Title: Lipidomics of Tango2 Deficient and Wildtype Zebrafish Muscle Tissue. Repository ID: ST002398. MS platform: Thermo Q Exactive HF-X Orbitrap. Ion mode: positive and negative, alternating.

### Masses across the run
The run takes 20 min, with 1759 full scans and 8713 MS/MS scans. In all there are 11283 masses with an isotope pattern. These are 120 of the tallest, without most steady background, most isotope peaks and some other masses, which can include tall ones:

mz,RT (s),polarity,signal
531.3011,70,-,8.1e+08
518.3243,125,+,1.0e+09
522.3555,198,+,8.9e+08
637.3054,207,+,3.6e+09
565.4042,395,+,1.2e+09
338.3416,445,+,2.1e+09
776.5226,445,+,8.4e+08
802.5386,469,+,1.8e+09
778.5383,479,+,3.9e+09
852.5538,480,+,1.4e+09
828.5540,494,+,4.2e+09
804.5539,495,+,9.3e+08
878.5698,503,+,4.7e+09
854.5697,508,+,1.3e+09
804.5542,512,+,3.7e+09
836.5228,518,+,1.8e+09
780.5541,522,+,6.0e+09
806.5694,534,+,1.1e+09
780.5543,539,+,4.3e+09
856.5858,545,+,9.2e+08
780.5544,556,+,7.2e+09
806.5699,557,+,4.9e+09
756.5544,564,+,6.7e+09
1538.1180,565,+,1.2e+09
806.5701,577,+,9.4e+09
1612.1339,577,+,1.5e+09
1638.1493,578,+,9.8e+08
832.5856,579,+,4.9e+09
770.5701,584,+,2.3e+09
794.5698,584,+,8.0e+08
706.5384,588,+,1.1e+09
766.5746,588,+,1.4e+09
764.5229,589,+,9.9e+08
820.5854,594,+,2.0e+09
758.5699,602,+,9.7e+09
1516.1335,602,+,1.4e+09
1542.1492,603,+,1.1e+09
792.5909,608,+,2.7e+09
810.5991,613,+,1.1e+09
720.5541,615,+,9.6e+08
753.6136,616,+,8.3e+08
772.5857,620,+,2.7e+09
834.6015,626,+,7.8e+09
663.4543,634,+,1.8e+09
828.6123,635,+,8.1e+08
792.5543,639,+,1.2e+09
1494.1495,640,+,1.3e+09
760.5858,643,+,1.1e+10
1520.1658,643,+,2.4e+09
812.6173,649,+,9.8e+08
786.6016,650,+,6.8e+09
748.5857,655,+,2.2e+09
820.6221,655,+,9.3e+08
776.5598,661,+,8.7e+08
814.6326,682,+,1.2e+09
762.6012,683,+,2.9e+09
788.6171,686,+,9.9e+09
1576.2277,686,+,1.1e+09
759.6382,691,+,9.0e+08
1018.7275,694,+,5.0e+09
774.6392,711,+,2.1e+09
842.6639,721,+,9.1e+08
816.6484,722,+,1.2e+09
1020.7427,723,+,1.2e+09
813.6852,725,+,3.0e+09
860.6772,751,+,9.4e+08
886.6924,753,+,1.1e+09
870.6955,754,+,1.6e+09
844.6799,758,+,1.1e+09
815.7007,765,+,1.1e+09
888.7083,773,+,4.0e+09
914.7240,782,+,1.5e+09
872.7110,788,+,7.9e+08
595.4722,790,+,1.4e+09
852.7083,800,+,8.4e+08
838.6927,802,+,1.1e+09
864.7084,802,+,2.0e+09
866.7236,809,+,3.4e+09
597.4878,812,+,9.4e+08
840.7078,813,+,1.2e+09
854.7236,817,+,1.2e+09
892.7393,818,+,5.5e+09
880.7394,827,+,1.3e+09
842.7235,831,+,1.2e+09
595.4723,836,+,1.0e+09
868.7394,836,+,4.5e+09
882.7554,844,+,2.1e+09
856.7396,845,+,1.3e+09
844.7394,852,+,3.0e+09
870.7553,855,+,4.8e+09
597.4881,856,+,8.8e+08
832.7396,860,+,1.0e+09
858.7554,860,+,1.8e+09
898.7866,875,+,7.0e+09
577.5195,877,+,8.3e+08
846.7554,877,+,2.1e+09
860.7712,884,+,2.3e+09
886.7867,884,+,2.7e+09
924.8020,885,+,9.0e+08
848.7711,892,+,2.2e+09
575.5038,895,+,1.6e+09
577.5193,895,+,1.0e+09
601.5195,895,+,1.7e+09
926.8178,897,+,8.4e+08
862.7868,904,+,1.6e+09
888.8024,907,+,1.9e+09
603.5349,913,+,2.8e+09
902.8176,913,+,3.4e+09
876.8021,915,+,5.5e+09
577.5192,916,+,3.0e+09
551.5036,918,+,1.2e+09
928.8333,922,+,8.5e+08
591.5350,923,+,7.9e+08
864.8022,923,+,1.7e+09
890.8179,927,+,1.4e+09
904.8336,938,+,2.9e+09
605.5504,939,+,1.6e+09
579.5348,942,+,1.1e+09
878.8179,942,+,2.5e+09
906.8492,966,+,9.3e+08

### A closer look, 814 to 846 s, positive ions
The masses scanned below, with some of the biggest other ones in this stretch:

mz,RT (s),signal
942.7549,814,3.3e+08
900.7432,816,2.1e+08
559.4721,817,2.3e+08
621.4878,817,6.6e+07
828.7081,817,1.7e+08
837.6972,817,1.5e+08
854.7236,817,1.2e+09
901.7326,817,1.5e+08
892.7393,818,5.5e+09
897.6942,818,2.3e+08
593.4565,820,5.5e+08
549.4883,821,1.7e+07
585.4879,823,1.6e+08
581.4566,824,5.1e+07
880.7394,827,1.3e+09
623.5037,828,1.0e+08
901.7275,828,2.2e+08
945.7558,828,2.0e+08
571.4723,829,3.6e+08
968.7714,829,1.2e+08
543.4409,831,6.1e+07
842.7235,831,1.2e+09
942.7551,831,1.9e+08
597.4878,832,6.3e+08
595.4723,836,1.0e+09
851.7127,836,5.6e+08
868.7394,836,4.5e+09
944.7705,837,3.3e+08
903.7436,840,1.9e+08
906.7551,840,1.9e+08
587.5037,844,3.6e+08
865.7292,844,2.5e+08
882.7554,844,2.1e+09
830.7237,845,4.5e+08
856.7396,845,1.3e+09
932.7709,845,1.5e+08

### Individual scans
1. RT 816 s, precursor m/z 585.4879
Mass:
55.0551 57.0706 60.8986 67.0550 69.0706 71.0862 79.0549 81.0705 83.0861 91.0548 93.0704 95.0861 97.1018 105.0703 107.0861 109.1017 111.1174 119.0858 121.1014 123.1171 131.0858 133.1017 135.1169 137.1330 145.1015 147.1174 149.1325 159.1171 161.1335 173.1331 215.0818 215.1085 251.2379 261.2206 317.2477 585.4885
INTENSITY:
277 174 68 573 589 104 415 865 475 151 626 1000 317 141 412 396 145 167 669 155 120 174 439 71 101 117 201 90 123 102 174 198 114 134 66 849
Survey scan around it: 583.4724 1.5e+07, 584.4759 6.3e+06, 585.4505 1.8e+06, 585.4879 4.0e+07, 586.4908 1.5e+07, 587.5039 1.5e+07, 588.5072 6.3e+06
Ion formula C38H65O4+; adduct and structure open. (p = 0.98).
Peak assignments:
- 55.0551 C4H7+
- 57.0706 C4H9+
- 67.0550 C5H7+
- 69.0706 C5H9+
- 71.0862 C5H11+
- 79.0549 C6H7+
- 81.0705 C6H9+
- 83.0861 C6H11+
- 91.0548 C7H7+
- 93.0704 C7H9+
- 95.0861 C7H11+
- 97.1018 C7H13+
- 105.0703 C8H9+
- 107.0861 C8H11+
- 109.1017 C8H13+
- 111.1174 C8H15+
- 119.0858 C9H11+
- 121.1014 C9H13+
- 123.1171 C9H15+
- 131.0858 C10H11+
- 133.1017 C10H13+
- 135.1169 C10H15+
- 137.1330 C10H17+
- 145.1015 C11H13+
- 147.1174 C11H15+
- 149.1325 C11H17+
- 159.1171 C12H15+
- 161.1335 C12H17+
- 173.1331 C13H17+
- 215.1085 C14H15O2+
- 251.2379 C17H31O+
- 317.2477 C21H33O2+
- 585.4885 C38H65O4+ (precursor)

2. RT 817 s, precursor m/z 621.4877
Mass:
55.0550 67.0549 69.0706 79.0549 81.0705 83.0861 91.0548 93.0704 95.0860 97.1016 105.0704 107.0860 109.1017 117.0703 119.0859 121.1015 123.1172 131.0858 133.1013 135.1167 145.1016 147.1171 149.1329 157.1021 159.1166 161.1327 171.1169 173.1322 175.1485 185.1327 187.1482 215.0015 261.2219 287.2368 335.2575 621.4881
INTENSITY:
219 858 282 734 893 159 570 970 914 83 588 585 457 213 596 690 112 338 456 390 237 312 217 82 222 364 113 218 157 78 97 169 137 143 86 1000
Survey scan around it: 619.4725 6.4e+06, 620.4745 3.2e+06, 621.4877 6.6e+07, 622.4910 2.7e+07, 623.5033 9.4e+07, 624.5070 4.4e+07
C41H65O4+; most likely C41H66O5 as [M+H-H2O]+. No structure assigned. (p = 0.91). Likely class: Glycerolipids.
Peak assignments:
- 55.0550 C4H7+
- 67.0549 C5H7+
- 69.0706 C5H9+
- 79.0549 C6H7+
- 81.0705 C6H9+
- 83.0861 C6H11+
- 91.0548 C7H7+
- 93.0704 C7H9+
- 95.0860 C7H11+
- 97.1016 C7H13+
- 105.0704 C8H9+
- 107.0860 C8H11+
- 109.1017 C8H13+
- 117.0703 C9H9+
- 119.0859 C9H11+
- 121.1015 C9H13+
- 123.1172 C9H15+
- 131.0858 C10H11+
- 133.1013 C10H13+
- 135.1167 C10H15+
- 145.1016 C11H13+
- 147.1171 C11H15+
- 149.1329 C11H17+
- 157.1021 C12H13+
- 159.1166 C12H15+
- 161.1327 C12H17+
- 171.1169 C13H15+
- 173.1322 C13H17+
- 175.1485 C13H19+
- 185.1327 C14H17+
- 187.1482 C14H19+
- 261.2219 C18H29O+
- 621.4881 C41H65O4+ (precursor)

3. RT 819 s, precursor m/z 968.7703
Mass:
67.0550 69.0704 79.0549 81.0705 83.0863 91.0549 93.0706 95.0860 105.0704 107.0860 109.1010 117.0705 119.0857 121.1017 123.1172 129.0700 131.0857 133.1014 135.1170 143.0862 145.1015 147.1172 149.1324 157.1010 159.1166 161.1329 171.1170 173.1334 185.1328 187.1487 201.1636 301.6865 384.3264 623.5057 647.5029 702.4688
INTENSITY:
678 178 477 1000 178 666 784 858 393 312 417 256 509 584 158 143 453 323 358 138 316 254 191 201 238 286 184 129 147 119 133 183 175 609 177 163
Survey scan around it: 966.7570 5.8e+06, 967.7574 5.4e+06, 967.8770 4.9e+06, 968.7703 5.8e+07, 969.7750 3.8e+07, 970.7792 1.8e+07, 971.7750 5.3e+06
C63H102NO6+; most likely C63H98O6 as [M+NH4]+. No structure assigned. (p = 0.98). Likely class: Glycerolipids.
Peak assignments:
- 67.0550 C5H7+
- 69.0704 C5H9+
- 79.0549 C6H7+
- 81.0705 C6H9+
- 83.0863 C6H11+
- 91.0549 C7H7+
- 93.0706 C7H9+
- 95.0860 C7H11+
- 105.0704 C8H9+
- 107.0860 C8H11+
- 109.1010 C8H13+
- 117.0705 C9H9+
- 119.0857 C9H11+
- 121.1017 C9H13+
- 123.1172 C9H15+
- 129.0700 C10H9+
- 131.0857 C10H11+
- 133.1014 C10H13+
- 135.1170 C10H15+
- 143.0862 C11H11+
- 145.1015 C11H13+
- 147.1172 C11H15+
- 149.1324 C11H17+
- 157.1010 C12H13+
- 159.1166 C12H15+
- 161.1329 C12H17+
- 171.1170 C13H15+
- 173.1334 C13H17+
- 185.1328 C14H17+
- 187.1487 C14H19+
- 201.1636 C15H21+
- 384.3264 C26H42NO+
- 623.5057 C41H67O4+

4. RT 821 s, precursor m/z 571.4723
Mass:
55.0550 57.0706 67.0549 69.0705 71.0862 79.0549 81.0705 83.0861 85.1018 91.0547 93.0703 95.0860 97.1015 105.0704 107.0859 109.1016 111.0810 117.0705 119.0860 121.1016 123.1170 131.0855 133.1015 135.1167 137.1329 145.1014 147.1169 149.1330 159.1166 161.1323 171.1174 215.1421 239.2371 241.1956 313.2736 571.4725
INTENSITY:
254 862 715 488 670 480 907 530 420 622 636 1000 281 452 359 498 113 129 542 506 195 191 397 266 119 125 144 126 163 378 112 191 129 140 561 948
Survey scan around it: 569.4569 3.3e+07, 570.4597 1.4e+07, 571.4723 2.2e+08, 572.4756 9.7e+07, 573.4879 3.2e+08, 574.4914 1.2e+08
Ion formula C35H64NaO4+; adduct and structure open. Another ion of the same compound would help confirm this. (p = 0.98).
Peak assignments:
- 55.0550 C4H7+
- 57.0706 C4H9+
- 67.0549 C5H7+
- 69.0705 C5H9+
- 71.0862 C5H11+
- 79.0549 C6H7+
- 81.0705 C6H9+
- 83.0861 C6H11+
- 85.1018 C6H13+
- 91.0547 C7H7+
- 93.0703 C7H9+
- 95.0860 C7H11+
- 97.1015 C7H13+
- 105.0704 C8H9+
- 107.0859 C8H11+
- 109.1016 C8H13+
- 111.0810 C7H11O+
- 117.0705 C9H9+
- 119.0860 C9H11+
- 121.1016 C9H13+
- 123.1170 C9H15+
- 131.0855 C10H11+
- 133.1015 C10H13+
- 135.1167 C10H15+
- 137.1329 C10H17+
- 145.1014 C11H13+
- 147.1169 C11H15+
- 149.1330 C11H17+
- 159.1166 C12H15+
- 161.1323 C12H17+
- 171.1174 C13H15+
- 215.1421 C13H20NaO+
- 239.2371 C16H31O+
- 241.1956 C18H25+
- 571.4725 C35H64NaO4+ (precursor)

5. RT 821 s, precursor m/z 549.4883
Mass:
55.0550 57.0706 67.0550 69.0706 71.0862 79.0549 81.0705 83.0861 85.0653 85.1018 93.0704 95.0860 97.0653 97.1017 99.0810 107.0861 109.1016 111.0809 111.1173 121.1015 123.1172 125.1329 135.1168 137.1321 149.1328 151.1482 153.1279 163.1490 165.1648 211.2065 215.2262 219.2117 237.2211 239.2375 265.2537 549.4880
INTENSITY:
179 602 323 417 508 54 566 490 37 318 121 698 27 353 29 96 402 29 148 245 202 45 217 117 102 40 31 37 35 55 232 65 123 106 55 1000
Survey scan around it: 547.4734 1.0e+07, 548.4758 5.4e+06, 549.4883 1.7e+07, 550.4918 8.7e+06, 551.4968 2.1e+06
Ion formula C35H65O4+; adduct and structure open. (p = 1.00). Likely class: Glycerolipids.
Peak assignments:
- 55.0550 C4H7+
- 57.0706 C4H9+
- 67.0550 C5H7+
- 69.0706 C5H9+
- 71.0862 C5H11+
- 79.0549 C6H7+
- 81.0705 C6H9+
- 83.0861 C6H11+
- 85.0653 C5H9O+
- 85.1018 C6H13+
- 93.0704 C7H9+
- 95.0860 C7H11+
- 97.1017 C7H13+
- 99.0810 C6H11O+
- 107.0861 C8H11+
- 109.1016 C8H13+
- 111.0809 C7H11O+
- 111.1173 C8H15+
- 121.1015 C9H13+
- 123.1172 C9H15+
- 125.1329 C9H17+
- 135.1168 C10H15+
- 137.1321 C10H17+
- 149.1328 C11H17+
- 151.1482 C11H19+
- 153.1279 C10H17O+
- 163.1490 C12H19+
- 165.1648 C12H21+
- 211.2065 C14H27O+
- 219.2117 C16H27+
- 239.2375 C16H31O+
- 265.2537 C18H33O+
- 549.4880 C35H65O4+ (precursor)

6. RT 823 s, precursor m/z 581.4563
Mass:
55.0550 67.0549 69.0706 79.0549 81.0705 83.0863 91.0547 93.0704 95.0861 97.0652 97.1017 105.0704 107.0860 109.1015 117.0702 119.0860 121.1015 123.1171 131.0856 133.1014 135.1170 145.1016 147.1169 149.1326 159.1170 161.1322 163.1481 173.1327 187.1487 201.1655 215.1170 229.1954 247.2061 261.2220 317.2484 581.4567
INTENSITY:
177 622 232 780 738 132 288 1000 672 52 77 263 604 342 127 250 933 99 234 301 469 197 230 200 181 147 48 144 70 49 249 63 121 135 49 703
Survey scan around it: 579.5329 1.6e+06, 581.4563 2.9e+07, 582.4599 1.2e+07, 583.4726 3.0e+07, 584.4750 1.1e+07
Best ion formula, uncertain: C38H61O4+.
Peak assignments:
- 55.0550 C4H7+
- 67.0549 C5H7+
- 69.0706 C5H9+
- 79.0549 C6H7+
- 81.0705 C6H9+
- 83.0863 C6H11+
- 91.0547 C7H7+
- 93.0704 C7H9+
- 95.0861 C7H11+
- 97.0652 C6H9O+
- 97.1017 C7H13+
- 105.0704 C8H9+
- 107.0860 C8H11+
- 109.1015 C8H13+
- 117.0702 C9H9+
- 119.0860 C9H11+
- 121.1015 C9H13+
- 123.1171 C9H15+
- 131.0856 C10H11+
- 133.1014 C10H13+
- 135.1170 C10H15+
- 145.1016 C11H13+
- 147.1169 C11H15+
- 149.1326 C11H17+
- 159.1170 C12H15+
- 161.1322 C12H17+
- 163.1481 C12H19+
- 173.1327 C13H17+
- 187.1487 C14H19+
- 201.1655 C15H21+
- 229.1954 C17H25+
- 247.2061 C17H27O+
- 261.2220 C18H29O+
- 317.2484 C21H33O2+
- 581.4567 C38H61O4+ (precursor)

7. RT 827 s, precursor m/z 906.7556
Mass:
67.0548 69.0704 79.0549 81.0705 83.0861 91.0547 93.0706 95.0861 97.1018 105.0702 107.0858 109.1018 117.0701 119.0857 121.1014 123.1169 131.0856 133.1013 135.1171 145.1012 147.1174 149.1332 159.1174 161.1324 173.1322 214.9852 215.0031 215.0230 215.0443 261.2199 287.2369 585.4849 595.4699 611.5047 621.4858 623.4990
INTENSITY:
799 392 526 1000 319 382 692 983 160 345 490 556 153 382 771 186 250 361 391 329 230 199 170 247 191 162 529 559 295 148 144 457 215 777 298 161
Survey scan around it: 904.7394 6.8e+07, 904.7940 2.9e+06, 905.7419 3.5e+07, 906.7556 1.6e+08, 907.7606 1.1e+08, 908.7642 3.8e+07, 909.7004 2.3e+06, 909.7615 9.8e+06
Ion formula C58H100NO6+; adduct and structure open. (p = 0.99). Likely class: Glycerolipids.
Peak assignments:
- 67.0548 C5H7+
- 69.0704 C5H9+
- 79.0549 C6H7+
- 81.0705 C6H9+
- 83.0861 C6H11+
- 91.0547 C7H7+
- 93.0706 C7H9+
- 95.0861 C7H11+
- 97.1018 C7H13+
- 105.0702 C8H9+
- 107.0858 C8H11+
- 109.1018 C8H13+
- 117.0701 C9H9+
- 119.0857 C9H11+
- 121.1014 C9H13+
- 123.1169 C9H15+
- 131.0856 C10H11+
- 133.1013 C10H13+
- 135.1171 C10H15+
- 145.1012 C11H13+
- 147.1174 C11H15+
- 149.1332 C11H17+
- 159.1174 C12H15+
- 161.1324 C12H17+
- 173.1322 C13H17+
- 215.0443 C8H9NO6+•
- 611.5047 C40H67O4+

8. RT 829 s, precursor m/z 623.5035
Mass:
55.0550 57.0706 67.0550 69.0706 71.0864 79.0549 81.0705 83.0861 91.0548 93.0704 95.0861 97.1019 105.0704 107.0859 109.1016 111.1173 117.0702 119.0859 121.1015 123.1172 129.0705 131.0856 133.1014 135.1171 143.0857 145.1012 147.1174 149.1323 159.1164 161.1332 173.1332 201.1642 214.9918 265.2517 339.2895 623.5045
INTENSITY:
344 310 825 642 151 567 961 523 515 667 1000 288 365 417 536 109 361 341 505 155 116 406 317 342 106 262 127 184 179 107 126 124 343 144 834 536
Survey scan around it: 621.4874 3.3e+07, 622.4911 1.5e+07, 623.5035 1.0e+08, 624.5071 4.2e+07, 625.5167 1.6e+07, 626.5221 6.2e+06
C41H67O4+; most likely C41H68O5 as [M+H-H2O]+. No structure assigned. (p = 0.90). Likely class: Glycerolipids.
Peak assignments:
- 55.0550 C4H7+
- 57.0706 C4H9+
- 67.0550 C5H7+
- 69.0706 C5H9+
- 71.0864 C5H11+
- 79.0549 C6H7+
- 81.0705 C6H9+
- 83.0861 C6H11+
- 91.0548 C7H7+
- 93.0704 C7H9+
- 95.0861 C7H11+
- 97.1019 C7H13+
- 105.0704 C8H9+
- 107.0859 C8H11+
- 109.1016 C8H13+
- 111.1173 C8H15+
- 117.0702 C9H9+
- 119.0859 C9H11+
- 121.1015 C9H13+
- 123.1172 C9H15+
- 129.0705 C10H9+
- 131.0856 C10H11+
- 133.1014 C10H13+
- 135.1171 C10H15+
- 143.0857 C11H11+
- 145.1012 C11H13+
- 147.1174 C11H15+
- 149.1323 C11H17+
- 161.1332 C12H17+
- 173.1332 C13H17+
- 201.1642 C15H21+
- 339.2895 C21H39O3+
- 623.5045 C41H67O4+ (precursor)

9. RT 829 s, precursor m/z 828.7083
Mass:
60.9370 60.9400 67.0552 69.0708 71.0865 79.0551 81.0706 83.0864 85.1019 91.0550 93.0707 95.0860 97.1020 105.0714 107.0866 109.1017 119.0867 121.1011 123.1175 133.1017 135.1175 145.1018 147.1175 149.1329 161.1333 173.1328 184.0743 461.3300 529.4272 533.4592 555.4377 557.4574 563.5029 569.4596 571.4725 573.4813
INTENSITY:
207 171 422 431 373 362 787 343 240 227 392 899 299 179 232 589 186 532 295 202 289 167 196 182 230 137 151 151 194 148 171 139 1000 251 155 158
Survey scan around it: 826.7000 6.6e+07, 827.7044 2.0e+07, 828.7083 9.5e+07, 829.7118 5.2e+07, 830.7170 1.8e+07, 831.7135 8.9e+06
[M+NH4]+ of TG 49:5, C52H90O6 (rule-based lipid annotation).
Peak assignments:
- 67.0552 C5H7+
- 69.0708 C5H9+
- 71.0865 C5H11+
- 79.0551 C6H7+
- 81.0706 C6H9+
- 83.0864 C6H11+
- 85.1019 C6H13+
- 91.0550 C7H7+
- 93.0707 C7H9+
- 95.0860 C7H11+
- 97.1020 C7H13+
- 107.0866 C8H11+
- 109.1017 C8H13+
- 119.0867 C9H11+
- 121.1011 C9H13+
- 123.1175 C9H15+
- 133.1017 C10H13+
- 135.1175 C10H15+
- 145.1018 C11H13+
- 147.1175 C11H15+
- 149.1329 C11H17+
- 161.1333 C12H17+
- 173.1328 C13H17+
- 461.3300 C28H45O5+
- 529.4272 C34H57O4+
- 533.4592 C34H61O4+
- 557.4574 C36H61O4+
- 569.4596 C37H61O4+
- 571.4725 C37H63O4+

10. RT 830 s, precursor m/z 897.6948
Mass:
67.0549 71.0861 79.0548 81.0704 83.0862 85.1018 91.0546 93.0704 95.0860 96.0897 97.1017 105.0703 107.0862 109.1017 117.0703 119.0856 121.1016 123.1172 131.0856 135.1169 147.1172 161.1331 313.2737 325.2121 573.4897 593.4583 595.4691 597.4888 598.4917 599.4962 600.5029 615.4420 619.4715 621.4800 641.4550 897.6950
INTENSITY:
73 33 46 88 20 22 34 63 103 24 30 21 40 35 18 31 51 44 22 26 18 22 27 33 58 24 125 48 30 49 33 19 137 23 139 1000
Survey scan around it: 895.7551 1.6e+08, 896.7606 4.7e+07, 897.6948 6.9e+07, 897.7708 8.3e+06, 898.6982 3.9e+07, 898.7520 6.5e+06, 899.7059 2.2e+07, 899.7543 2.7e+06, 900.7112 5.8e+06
Best ion formula, uncertain: C57H94NaO6+.
Peak assignments:
- 67.0549 C5H7+
- 71.0861 C5H11+
- 79.0548 C6H7+
- 81.0704 C6H9+
- 83.0862 C6H11+
- 85.1018 C6H13+
- 91.0546 C7H7+
- 93.0704 C7H9+
- 95.0860 C7H11+
- 97.1017 C7H13+
- 105.0703 C8H9+
- 107.0862 C8H11+
- 109.1017 C8H13+
- 117.0703 C9H9+
- 119.0856 C9H11+
- 121.1016 C9H13+
- 123.1172 C9H15+
- 131.0856 C10H11+
- 135.1169 C10H15+
- 147.1172 C11H15+
- 161.1331 C12H17+
- 619.4715 C39H64NaO4+
- 641.4550 C41H62NaO4+
- 897.6950 C57H94NaO6+ (precursor)

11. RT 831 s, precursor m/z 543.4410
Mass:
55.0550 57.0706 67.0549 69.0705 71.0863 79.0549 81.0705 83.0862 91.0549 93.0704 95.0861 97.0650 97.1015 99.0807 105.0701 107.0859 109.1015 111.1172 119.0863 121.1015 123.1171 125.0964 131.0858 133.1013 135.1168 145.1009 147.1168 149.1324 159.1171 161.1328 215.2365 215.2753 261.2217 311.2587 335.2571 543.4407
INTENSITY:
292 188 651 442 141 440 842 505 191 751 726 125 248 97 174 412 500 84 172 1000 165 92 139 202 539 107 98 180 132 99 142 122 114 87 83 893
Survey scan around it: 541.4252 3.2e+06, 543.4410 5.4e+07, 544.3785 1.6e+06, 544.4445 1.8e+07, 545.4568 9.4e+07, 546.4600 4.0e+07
Ion formula C35H59O4+; adduct and structure open. (p = 0.99). Likely class: Glycerolipids.
Peak assignments:
- 55.0550 C4H7+
- 57.0706 C4H9+
- 67.0549 C5H7+
- 69.0705 C5H9+
- 71.0863 C5H11+
- 79.0549 C6H7+
- 81.0705 C6H9+
- 83.0862 C6H11+
- 91.0549 C7H7+
- 93.0704 C7H9+
- 95.0861 C7H11+
- 97.0650 C6H9O+
- 97.1015 C7H13+
- 99.0807 C6H11O+
- 105.0701 C8H9+
- 107.0859 C8H11+
- 109.1015 C8H13+
- 111.1172 C8H15+
- 119.0863 C9H11+
- 121.1015 C9H13+
- 123.1171 C9H15+
- 125.0964 C8H13O+
- 131.0858 C10H11+
- 133.1013 C10H13+
- 135.1168 C10H15+
- 145.1009 C11H13+
- 147.1168 C11H15+
- 149.1324 C11H17+
- 159.1171 C12H15+
- 161.1328 C12H17+
- 261.2217 C18H29O+
- 311.2587 C19H35O3+
- 543.4407 C35H59O4+ (precursor)

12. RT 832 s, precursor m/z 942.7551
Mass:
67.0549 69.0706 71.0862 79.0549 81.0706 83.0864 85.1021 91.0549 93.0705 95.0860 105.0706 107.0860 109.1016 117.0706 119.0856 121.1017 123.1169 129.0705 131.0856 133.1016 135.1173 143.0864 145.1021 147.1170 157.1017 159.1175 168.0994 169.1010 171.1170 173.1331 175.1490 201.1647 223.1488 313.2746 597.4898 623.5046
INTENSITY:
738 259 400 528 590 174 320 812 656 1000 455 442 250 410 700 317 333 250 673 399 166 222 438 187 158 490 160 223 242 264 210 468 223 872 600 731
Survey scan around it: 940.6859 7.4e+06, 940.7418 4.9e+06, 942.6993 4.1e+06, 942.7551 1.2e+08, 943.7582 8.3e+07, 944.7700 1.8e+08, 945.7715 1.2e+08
C61H100NO6+; most likely C61H96O6 as [M+NH4]+. No structure assigned. (p = 0.96). Likely class: Glycerolipids.
Peak assignments:
- 67.0549 C5H7+
- 69.0706 C5H9+
- 71.0862 C5H11+
- 79.0549 C6H7+
- 81.0706 C6H9+
- 83.0864 C6H11+
- 85.1021 C6H13+
- 91.0549 C7H7+
- 93.0705 C7H9+
- 95.0860 C7H11+
- 105.0706 C8H9+
- 107.0860 C8H11+
- 109.1016 C8H13+
- 117.0706 C9H9+
- 119.0856 C9H11+
- 121.1017 C9H13+
- 123.1169 C9H15+
- 129.0705 C10H9+
- 131.0856 C10H11+
- 133.1016 C10H13+
- 135.1173 C10H15+
- 143.0864 C11H11+
- 145.1021 C11H13+
- 147.1170 C11H15+
- 157.1017 C12H13+
- 159.1175 C12H15+
- 169.1010 C13H13+
- 171.1170 C13H15+
- 173.1331 C13H17+
- 175.1490 C13H19+
- 201.1647 C15H21+
- 223.1488 C17H19+
- 313.2746 C19H37O3+
- 597.4898 C39H65O4+
- 623.5046 C41H67O4+

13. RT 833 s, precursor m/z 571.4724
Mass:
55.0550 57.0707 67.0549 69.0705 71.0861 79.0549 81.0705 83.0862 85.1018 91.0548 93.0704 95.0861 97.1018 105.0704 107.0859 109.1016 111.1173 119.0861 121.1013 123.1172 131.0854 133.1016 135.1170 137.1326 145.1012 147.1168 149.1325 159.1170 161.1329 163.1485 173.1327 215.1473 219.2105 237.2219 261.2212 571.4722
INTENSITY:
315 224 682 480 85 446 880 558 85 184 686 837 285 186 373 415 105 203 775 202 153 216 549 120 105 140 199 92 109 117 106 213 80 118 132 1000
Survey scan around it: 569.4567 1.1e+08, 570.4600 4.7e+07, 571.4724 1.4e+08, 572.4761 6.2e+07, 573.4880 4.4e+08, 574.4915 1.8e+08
Ion formula C37H63O4+; adduct and structure open. (p = 0.93). Likely class: Glycerolipids.
Peak assignments:
- 55.0550 C4H7+
- 57.0707 C4H9+
- 67.0549 C5H7+
- 69.0705 C5H9+
- 71.0861 C5H11+
- 79.0549 C6H7+
- 81.0705 C6H9+
- 83.0862 C6H11+
- 85.1018 C6H13+
- 91.0548 C7H7+
- 93.0704 C7H9+
- 95.0861 C7H11+
- 97.1018 C7H13+
- 105.0704 C8H9+
- 107.0859 C8H11+
- 109.1016 C8H13+
- 111.1173 C8H15+
- 119.0861 C9H11+
- 121.1013 C9H13+
- 123.1172 C9H15+
- 131.0854 C10H11+
- 133.1016 C10H13+
- 135.1170 C10H15+
- 137.1326 C10H17+
- 145.1012 C11H13+
- 147.1168 C11H15+
- 149.1325 C11H17+
- 159.1170 C12H15+
- 161.1329 C12H17+
- 163.1485 C12H19+
- 173.1327 C13H17+
- 237.2219 C16H29O+
- 571.4722 C37H63O4+ (precursor)

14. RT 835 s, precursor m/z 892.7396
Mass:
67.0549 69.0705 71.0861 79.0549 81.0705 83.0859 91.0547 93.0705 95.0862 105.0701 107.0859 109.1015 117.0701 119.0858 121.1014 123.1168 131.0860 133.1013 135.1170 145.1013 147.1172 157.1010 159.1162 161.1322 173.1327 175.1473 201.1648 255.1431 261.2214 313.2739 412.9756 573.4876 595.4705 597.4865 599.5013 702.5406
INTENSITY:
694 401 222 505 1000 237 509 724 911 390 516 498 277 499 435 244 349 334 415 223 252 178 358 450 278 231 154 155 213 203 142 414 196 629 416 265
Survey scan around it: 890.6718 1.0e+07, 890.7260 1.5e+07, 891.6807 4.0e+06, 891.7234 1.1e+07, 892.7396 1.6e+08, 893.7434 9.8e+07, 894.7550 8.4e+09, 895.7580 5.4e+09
triacylglycerol; TG 54:8; C57H94O6; [M+NH4]+.
Peak assignments:
- 67.0549 C5H7+
- 69.0705 C5H9+
- 71.0861 C5H11+
- 79.0549 C6H7+
- 81.0705 C6H9+
- 83.0859 C6H11+
- 91.0547 C7H7+
- 93.0705 C7H9+
- 95.0862 C7H11+
- 105.0701 C8H9+
- 107.0859 C8H11+
- 109.1015 C8H13+
- 117.0701 C9H9+
- 119.0858 C9H11+
- 121.1014 C9H13+
- 123.1168 C9H15+
- 131.0860 C10H11+
- 133.1013 C10H13+
- 135.1170 C10H15+
- 145.1013 C11H13+
- 147.1172 C11H15+
- 157.1010 C12H13+
- 161.1322 C12H17+
- 173.1327 C13H17+
- 201.1648 C15H21+
- 261.2214 C18H29O+
- 313.2739 C19H37O3+

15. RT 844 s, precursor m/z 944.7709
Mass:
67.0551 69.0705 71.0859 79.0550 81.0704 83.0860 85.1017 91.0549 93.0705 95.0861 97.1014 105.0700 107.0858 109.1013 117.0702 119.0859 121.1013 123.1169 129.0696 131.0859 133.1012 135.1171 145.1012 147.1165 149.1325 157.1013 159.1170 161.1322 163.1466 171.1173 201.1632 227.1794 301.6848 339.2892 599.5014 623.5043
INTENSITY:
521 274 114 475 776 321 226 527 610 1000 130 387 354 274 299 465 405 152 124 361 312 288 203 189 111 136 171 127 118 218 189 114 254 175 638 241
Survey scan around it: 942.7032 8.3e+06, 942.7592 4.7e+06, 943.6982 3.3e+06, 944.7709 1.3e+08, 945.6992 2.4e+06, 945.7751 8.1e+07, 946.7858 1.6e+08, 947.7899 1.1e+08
C61H102NO6+; most likely C61H98O6 as [M+NH4]+. No structure assigned. (p = 0.97). Likely class: Glycerolipids.
Peak assignments:
- 67.0551 C5H7+
- 69.0705 C5H9+
- 71.0859 C5H11+
- 79.0550 C6H7+
- 81.0704 C6H9+
- 83.0860 C6H11+
- 85.1017 C6H13+
- 91.0549 C7H7+
- 93.0705 C7H9+
- 95.0861 C7H11+
- 97.1014 C7H13+
- 105.0700 C8H9+
- 107.0858 C8H11+
- 109.1013 C8H13+
- 117.0702 C9H9+
- 119.0859 C9H11+
- 121.1013 C9H13+
- 123.1169 C9H15+
- 129.0696 C10H9+
- 131.0859 C10H11+
- 133.1012 C10H13+
- 135.1171 C10H15+
- 145.1012 C11H13+
- 147.1165 C11H15+
- 149.1325 C11H17+
- 157.1013 C12H13+
- 159.1170 C12H15+
- 161.1322 C12H17+
- 171.1173 C13H15+
- 227.1794 C17H23+
- 623.5043 C41H67O4+

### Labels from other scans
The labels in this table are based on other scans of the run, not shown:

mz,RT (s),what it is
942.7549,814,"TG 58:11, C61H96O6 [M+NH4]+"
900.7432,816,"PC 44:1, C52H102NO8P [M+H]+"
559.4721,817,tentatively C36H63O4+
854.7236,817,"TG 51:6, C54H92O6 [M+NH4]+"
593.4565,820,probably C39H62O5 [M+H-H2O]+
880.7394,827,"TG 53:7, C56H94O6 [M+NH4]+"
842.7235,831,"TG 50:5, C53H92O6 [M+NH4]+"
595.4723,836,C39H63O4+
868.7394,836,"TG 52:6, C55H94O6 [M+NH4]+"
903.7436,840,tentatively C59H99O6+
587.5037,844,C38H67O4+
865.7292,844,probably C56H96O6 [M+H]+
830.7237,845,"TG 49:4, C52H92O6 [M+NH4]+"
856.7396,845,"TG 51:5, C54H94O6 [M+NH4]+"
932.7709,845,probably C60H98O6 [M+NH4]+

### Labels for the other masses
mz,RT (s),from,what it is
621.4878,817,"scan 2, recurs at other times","probably C41H66O5 [M+H-H2O]+ (perhaps background, or a peak's tail)"
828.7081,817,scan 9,"TG 49:5, C52H90O6 [M+NH4]+"
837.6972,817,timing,probably [M+H]+ of the molecule that gives 854.7236 (TG 51:6)
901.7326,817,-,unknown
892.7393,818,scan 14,"TG 54:8, C57H94O6 [M+NH4]+"
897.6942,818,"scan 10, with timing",probably [M+Na]+ of the molecule that gives 892.7393 (TG 54:8)
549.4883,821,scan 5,C35H65O4+
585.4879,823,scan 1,C38H65O4+
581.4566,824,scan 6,tentatively C38H61O4+
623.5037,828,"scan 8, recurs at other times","probably C41H68O5 [M+H-H2O]+ (perhaps background, or a peak's tail)"
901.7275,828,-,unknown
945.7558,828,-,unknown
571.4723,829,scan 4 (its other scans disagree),probably C35H64NaO4+
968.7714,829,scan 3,probably C63H98O6 [M+NH4]+
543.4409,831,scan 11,C35H59O4+
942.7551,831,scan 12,probably C61H96O6 [M+NH4]+
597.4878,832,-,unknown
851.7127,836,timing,probably [M+H]+ of the molecule that gives 868.7394 (TG 52:6)
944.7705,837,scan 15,probably C61H98O6 [M+NH4]+
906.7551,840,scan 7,C58H100NO6+
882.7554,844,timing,probably [M+NH4]+ of the molecule that gives 865.7292 (C56H96O6)

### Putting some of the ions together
- At 817 s, 2 masses probably come from one molecule, TG 51:6 (C54H92O6): 854.7236 [M+NH4]+ and 837.6972 [M+H]+.
- At 818 s, 2 masses probably come from one molecule, TG 54:8 (C57H94O6): 892.7393 [M+NH4]+ and 897.6942 [M+Na]+.
- At 836 s, 2 masses probably come from one molecule, TG 52:6 (C55H94O6): 868.7394 [M+NH4]+ and 851.7127 [M+H]+.
- At 844 s, 2 masses probably come from one molecule, C56H96O6: 865.7292 [M+H]+ and 882.7554 [M+NH4]+.